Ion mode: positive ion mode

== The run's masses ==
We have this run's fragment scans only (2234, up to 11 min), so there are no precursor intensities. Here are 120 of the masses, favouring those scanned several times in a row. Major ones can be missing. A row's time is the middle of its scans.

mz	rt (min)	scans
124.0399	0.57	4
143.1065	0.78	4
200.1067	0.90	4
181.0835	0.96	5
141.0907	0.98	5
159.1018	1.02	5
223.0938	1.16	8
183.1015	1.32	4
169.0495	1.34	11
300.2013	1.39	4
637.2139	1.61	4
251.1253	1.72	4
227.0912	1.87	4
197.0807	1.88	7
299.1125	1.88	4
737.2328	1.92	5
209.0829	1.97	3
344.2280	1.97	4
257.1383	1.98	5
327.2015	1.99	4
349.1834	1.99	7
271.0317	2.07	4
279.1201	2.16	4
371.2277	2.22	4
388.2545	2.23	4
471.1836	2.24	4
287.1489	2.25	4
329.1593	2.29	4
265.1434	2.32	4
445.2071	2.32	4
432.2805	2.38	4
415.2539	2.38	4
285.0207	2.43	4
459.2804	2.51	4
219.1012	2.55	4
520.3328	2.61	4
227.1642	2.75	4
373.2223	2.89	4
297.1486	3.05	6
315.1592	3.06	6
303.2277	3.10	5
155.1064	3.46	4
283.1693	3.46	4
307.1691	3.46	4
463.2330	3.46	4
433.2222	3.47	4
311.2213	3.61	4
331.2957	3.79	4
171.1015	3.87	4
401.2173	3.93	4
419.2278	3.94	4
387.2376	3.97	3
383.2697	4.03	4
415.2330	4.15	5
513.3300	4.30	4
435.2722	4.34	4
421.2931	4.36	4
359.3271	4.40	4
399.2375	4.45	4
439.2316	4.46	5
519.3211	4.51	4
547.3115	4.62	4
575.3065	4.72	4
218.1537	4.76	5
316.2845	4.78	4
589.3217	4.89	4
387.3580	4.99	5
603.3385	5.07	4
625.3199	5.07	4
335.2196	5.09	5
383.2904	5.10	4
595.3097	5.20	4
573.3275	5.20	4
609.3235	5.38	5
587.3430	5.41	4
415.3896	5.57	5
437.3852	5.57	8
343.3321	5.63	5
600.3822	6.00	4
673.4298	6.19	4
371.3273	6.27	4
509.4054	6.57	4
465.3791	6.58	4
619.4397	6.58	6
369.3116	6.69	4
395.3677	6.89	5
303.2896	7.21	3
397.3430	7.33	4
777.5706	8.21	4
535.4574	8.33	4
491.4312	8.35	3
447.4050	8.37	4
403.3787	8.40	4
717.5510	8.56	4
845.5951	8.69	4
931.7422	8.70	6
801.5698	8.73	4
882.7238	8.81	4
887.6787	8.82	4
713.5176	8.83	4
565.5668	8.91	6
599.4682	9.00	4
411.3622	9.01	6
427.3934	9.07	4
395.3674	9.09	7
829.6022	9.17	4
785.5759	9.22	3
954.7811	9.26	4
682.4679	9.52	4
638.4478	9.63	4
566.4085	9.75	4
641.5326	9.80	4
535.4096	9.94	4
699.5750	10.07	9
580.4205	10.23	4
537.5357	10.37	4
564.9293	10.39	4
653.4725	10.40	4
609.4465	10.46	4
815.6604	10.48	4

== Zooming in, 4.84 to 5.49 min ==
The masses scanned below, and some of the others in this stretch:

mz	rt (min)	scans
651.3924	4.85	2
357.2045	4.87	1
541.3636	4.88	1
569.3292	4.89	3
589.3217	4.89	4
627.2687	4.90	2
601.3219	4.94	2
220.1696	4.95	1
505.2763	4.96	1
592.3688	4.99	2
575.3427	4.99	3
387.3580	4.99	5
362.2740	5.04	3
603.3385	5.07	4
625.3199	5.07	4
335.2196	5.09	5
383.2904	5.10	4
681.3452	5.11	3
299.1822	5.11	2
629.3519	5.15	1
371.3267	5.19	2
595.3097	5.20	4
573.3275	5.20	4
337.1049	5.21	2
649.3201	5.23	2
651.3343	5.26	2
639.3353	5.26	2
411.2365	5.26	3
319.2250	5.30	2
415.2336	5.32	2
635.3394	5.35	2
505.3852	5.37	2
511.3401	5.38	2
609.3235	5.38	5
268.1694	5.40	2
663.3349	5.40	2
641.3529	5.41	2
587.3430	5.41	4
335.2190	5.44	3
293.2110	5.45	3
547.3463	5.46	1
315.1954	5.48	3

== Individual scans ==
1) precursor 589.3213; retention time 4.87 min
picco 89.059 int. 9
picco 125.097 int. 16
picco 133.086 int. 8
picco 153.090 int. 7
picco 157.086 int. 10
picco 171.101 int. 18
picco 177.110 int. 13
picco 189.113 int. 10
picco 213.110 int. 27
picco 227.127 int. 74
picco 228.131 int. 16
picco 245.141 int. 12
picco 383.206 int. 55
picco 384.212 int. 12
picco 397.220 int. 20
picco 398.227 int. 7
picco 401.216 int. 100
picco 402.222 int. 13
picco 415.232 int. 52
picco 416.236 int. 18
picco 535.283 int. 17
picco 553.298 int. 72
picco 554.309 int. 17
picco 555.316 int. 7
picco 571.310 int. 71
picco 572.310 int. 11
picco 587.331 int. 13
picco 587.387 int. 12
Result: Losses from the precursor: H2O to 571.310, 2 H2O to 553.298. Peaks explained: 401.216 C20H33O8+, 227.127 C12H19O4+. Ion formula probably C29H49O12+.

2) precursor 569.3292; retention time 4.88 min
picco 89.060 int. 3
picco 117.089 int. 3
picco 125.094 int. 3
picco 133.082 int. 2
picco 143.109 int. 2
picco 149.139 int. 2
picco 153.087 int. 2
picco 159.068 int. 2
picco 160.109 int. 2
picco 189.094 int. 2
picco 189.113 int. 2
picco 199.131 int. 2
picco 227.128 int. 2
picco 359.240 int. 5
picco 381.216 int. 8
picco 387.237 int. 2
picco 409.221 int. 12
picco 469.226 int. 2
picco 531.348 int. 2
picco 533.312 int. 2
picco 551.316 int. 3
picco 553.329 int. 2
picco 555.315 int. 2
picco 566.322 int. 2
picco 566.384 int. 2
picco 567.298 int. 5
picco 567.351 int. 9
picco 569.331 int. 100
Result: Losses from the precursor: H2O to 551.316. Ion formula probably C30H49O10+. This scan alone may not settle the call.

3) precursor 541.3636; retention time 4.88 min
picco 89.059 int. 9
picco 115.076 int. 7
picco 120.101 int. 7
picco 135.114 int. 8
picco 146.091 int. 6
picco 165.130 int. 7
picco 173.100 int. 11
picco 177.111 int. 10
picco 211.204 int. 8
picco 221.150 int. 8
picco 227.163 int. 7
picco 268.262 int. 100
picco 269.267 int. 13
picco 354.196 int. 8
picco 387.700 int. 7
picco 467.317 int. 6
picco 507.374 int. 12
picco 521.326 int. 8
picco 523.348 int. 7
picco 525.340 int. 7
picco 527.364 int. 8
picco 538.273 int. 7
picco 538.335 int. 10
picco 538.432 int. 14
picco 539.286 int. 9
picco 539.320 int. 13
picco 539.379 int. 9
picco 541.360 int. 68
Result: Assigned ions: 268.262 C17H34NO+, 221.150 C9H21N2O4+, 120.101 C5H14NO2+, 115.076 C6H11O2+. Ion formula probably C32H49N2O5+. Estimated probability 0.81.

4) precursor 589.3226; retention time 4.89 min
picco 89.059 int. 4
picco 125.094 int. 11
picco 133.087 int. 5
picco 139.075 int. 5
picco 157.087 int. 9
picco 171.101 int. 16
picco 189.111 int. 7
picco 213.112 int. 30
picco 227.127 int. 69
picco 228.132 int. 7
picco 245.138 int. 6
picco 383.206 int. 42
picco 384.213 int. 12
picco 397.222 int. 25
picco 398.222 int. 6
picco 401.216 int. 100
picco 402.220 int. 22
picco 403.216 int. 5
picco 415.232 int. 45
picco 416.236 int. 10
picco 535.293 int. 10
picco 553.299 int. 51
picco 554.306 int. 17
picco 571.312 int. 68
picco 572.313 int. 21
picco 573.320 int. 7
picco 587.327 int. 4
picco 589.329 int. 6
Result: Losses from the precursor: H2O to 571.312, 2 H2O to 553.299. Fragments: 571.312 C29H47O11+, 401.216 C20H33O8+, 227.127 C12H19O4+. Ion formula probably C29H49O12+.

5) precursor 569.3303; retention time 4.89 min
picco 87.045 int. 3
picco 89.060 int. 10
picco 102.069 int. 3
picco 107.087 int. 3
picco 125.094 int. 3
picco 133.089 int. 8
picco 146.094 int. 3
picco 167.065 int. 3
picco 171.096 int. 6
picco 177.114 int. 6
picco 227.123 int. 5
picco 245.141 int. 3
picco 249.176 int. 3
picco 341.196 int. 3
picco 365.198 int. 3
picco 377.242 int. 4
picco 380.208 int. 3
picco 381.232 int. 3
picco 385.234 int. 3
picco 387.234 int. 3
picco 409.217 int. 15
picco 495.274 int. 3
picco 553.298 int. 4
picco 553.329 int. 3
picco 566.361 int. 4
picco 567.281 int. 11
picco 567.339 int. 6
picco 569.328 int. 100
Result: Ion formula probably C30H49O10+. This scan alone may not settle the call.

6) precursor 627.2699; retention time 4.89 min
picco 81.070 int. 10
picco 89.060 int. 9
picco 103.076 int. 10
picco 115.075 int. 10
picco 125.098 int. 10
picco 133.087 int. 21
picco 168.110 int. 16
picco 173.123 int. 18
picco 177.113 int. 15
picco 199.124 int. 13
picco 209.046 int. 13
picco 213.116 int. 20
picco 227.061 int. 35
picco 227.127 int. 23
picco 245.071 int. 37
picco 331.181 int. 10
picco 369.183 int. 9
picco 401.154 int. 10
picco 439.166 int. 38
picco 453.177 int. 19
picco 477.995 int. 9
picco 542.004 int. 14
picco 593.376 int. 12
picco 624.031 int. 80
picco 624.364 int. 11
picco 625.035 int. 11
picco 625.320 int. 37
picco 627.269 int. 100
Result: Ion formula probably C36H39N2O8+. Another ion of the same compound would help confirm this.

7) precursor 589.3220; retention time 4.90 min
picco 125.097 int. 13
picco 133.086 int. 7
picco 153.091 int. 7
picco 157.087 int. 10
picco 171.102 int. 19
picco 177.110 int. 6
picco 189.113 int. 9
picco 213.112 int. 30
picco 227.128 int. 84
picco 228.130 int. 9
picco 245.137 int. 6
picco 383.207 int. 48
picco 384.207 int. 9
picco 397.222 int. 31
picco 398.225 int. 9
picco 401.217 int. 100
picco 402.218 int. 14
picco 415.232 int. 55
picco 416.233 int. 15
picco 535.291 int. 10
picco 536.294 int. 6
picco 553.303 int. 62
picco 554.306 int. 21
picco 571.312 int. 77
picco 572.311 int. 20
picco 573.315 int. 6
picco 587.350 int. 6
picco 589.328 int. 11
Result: Losses from the precursor: H2O to 571.312. Assigned product ions: 571.312 C29H47O11+, 401.217 C20H33O8+, 227.128 C12H19O4+. Ion formula probably C29H49O12+.

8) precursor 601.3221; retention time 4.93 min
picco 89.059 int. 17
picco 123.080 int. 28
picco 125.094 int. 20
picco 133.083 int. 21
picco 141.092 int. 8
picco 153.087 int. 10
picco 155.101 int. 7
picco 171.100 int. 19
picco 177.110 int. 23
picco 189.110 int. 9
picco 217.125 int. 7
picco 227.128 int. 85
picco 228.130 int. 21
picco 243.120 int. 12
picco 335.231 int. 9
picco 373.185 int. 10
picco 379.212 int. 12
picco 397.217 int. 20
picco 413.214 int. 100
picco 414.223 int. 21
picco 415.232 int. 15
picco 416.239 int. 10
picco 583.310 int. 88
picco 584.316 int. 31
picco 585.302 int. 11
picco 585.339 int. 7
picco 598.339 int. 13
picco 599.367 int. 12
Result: Losses from the precursor: H2O to 583.310. Ion formula C30H49O12+; adduct and structure open. This scan alone may not settle the call. Estimated probability 0.91.

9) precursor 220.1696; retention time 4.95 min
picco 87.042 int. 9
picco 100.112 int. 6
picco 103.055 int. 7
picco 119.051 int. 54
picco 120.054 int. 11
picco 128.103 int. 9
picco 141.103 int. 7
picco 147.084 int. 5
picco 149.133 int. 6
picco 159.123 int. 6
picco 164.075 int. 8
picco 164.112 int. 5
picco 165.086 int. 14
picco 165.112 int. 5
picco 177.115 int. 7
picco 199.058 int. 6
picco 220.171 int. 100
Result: Fragments with one fitting formula: 100.112 C6H14N+.

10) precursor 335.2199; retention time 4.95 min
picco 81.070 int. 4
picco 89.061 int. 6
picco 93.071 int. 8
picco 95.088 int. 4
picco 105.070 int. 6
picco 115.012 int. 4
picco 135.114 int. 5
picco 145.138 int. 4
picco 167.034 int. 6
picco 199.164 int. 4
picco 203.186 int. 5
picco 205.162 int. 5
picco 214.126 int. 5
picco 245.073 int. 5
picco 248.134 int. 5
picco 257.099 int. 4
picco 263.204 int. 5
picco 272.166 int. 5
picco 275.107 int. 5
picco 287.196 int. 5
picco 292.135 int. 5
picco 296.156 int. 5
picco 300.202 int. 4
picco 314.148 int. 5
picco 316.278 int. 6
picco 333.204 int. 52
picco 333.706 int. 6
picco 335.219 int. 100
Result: Fragments: 105.070 C8H9+, 81.070 C6H9+. Ion formula probably C18H32NaO4+.

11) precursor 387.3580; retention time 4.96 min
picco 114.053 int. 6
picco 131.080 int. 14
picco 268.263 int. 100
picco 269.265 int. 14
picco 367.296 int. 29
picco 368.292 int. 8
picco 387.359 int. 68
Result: Ion formula probably C22H47N2O3+. This scan alone may not settle the call. Estimated probability 0.82.

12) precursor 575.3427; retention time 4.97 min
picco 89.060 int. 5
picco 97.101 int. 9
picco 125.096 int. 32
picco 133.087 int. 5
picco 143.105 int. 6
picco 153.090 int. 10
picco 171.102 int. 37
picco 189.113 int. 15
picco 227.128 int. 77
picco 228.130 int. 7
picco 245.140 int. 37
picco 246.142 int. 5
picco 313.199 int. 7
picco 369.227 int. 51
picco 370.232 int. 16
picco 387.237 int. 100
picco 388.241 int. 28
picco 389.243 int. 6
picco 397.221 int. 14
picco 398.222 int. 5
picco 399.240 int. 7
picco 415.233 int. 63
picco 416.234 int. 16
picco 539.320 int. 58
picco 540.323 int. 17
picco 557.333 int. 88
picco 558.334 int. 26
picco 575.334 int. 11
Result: Losses from the precursor: H2O to 557.333, 2 H2O to 539.320. Peaks explained: 557.333 C29H49O10+, 539.320 C29H47O9+, 415.233 C21H35O8+, 387.237 C20H35O7+, 369.227 C20H33O6+, 227.128 C12H19O4+. Ion formula probably C29H51O11+.

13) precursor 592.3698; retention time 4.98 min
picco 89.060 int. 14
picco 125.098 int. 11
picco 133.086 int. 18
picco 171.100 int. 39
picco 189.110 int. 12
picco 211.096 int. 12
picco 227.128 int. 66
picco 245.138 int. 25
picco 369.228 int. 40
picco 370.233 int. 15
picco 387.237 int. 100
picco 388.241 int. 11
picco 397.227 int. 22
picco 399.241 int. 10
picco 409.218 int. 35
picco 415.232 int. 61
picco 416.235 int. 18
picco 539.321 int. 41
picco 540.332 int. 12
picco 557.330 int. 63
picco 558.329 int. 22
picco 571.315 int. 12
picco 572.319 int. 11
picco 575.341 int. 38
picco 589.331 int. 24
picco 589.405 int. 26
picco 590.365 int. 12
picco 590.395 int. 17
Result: Losses from the precursor: NH3 to 575.341, H2O + NH3 to 557.330. Ion formula probably C29H54NO11+.

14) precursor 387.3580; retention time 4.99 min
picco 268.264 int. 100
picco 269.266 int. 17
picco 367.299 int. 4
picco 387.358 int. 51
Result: Ion formula probably C22H47N2O3+. This scan alone may not settle the call. Estimated probability 0.82.

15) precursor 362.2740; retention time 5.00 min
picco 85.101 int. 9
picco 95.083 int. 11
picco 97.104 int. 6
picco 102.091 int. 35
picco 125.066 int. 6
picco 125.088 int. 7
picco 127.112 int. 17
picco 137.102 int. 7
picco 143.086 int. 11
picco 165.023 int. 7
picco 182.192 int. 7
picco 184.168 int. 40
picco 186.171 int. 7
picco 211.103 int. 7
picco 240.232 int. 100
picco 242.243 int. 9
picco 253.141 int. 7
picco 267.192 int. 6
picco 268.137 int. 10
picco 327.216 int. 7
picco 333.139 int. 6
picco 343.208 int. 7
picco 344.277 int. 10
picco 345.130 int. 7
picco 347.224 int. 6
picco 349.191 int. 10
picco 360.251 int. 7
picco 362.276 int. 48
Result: Fragments with one fitting formula: 143.086 C11H11+, 127.112 C8H15O+, 102.091 C5H12NO+, 85.101 C6H13+.

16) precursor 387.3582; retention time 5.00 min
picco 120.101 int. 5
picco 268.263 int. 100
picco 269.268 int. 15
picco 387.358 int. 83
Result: Assigned product ions: 268.263 C17H34NO+, 120.101 C5H14NO2+. Likely CCCCCCCCCCCCCC(=O)NCCC[N+](C)(C)CC(O)CO or a close isomer (C22H47N2O3, [M]+). Estimated probability 0.79.

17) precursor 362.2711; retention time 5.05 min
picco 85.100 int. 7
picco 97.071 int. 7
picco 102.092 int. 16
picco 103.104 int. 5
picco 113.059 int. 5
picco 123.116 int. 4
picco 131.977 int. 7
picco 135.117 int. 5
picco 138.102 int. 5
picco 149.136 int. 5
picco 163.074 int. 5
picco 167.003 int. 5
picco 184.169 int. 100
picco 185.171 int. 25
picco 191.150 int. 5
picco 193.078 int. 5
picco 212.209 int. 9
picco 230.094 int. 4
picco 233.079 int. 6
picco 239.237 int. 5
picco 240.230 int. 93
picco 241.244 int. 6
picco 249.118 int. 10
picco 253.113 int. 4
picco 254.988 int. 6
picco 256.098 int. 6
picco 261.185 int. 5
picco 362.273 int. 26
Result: Fragments with one fitting formula: 135.117 C10H15+, 102.092 C5H12NO+, 85.100 C6H13+.

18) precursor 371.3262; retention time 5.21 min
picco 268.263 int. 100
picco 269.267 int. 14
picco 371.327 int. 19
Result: Ion formula C21H43N2O3+; adduct and structure open. Estimated probability 0.98.

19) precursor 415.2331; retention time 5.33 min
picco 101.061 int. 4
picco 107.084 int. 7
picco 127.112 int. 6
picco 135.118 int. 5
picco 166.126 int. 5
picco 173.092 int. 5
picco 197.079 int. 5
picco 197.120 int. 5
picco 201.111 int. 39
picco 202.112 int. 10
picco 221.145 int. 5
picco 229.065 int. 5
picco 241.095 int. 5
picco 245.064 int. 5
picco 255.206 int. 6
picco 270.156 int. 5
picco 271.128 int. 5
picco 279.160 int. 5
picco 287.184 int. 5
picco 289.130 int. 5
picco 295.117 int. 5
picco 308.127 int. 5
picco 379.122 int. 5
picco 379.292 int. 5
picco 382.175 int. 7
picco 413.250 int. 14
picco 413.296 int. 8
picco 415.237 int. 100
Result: Fragments with one fitting formula: 173.092 C7H13N2O3+, 127.112 C8H15O+.

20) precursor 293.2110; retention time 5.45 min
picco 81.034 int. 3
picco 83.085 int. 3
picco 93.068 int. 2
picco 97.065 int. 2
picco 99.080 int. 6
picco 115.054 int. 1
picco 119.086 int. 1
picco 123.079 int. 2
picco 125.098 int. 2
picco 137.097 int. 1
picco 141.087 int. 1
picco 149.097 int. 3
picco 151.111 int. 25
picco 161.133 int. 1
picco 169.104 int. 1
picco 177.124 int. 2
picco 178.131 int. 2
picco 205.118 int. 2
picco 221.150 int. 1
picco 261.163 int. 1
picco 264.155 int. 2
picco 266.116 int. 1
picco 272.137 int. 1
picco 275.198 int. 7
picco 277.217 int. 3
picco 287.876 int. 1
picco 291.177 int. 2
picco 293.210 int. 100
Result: Fragment formulas: 151.111 C10H15O+, 149.097 C10H13O+, 99.080 C6H11O+, 81.034 C5H5O+. Ion formula C18H29O3+; adduct and structure open. Estimated probability 0.98.
Structure candidates for C18H28O3 [M+H]+, most likely first:
- 12,13(S)-EOTrE, CCC=CCC1OC1=CC=CCCCCCCCC(=O)O, p=5%
- not listed, p=95%

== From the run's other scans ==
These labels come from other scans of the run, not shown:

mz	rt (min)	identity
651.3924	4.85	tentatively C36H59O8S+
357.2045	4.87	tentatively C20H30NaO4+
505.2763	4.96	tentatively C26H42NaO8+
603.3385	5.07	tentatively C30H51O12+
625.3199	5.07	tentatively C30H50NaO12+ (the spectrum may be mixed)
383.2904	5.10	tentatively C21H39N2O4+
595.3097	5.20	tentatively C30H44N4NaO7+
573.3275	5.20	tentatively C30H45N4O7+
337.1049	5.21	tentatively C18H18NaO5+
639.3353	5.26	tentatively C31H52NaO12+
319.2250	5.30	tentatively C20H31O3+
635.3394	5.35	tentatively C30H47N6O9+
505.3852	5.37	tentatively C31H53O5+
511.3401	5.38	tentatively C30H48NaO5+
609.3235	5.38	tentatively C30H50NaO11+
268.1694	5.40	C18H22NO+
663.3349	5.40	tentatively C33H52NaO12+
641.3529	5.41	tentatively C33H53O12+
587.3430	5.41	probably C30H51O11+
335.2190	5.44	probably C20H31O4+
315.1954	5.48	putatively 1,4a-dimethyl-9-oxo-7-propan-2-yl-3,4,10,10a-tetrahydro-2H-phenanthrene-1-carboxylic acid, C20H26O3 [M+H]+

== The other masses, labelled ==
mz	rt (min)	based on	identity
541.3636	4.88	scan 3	tentatively C32H49N2O5+
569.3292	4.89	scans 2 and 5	tentatively C30H49O10+
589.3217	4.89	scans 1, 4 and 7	tentatively C29H49O12+
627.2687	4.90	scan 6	tentatively C36H39N2O8+
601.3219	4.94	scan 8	probably C30H49O12+
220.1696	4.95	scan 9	unlabelled
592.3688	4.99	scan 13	tentatively C29H54NO11+
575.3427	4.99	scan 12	tentatively C29H51O11+
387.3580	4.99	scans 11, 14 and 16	likely CCCCCCCCCCCCCC(=O)NCCC[N+](C)(C)CC(O)CO or an isomer, C22H47N2O3 [M]+, usually a lab contaminant
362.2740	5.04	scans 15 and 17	unlabelled
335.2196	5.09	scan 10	tentatively C18H32NaO4+
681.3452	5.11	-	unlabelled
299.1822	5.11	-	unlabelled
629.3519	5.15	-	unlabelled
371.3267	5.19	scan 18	C21H43N2O3+
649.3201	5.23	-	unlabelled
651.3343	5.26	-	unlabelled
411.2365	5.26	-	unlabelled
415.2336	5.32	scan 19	unlabelled
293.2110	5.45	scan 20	C18H29O3+
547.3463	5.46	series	probably an ethoxylated polymer, in a series 44.026 Da apart in neutral mass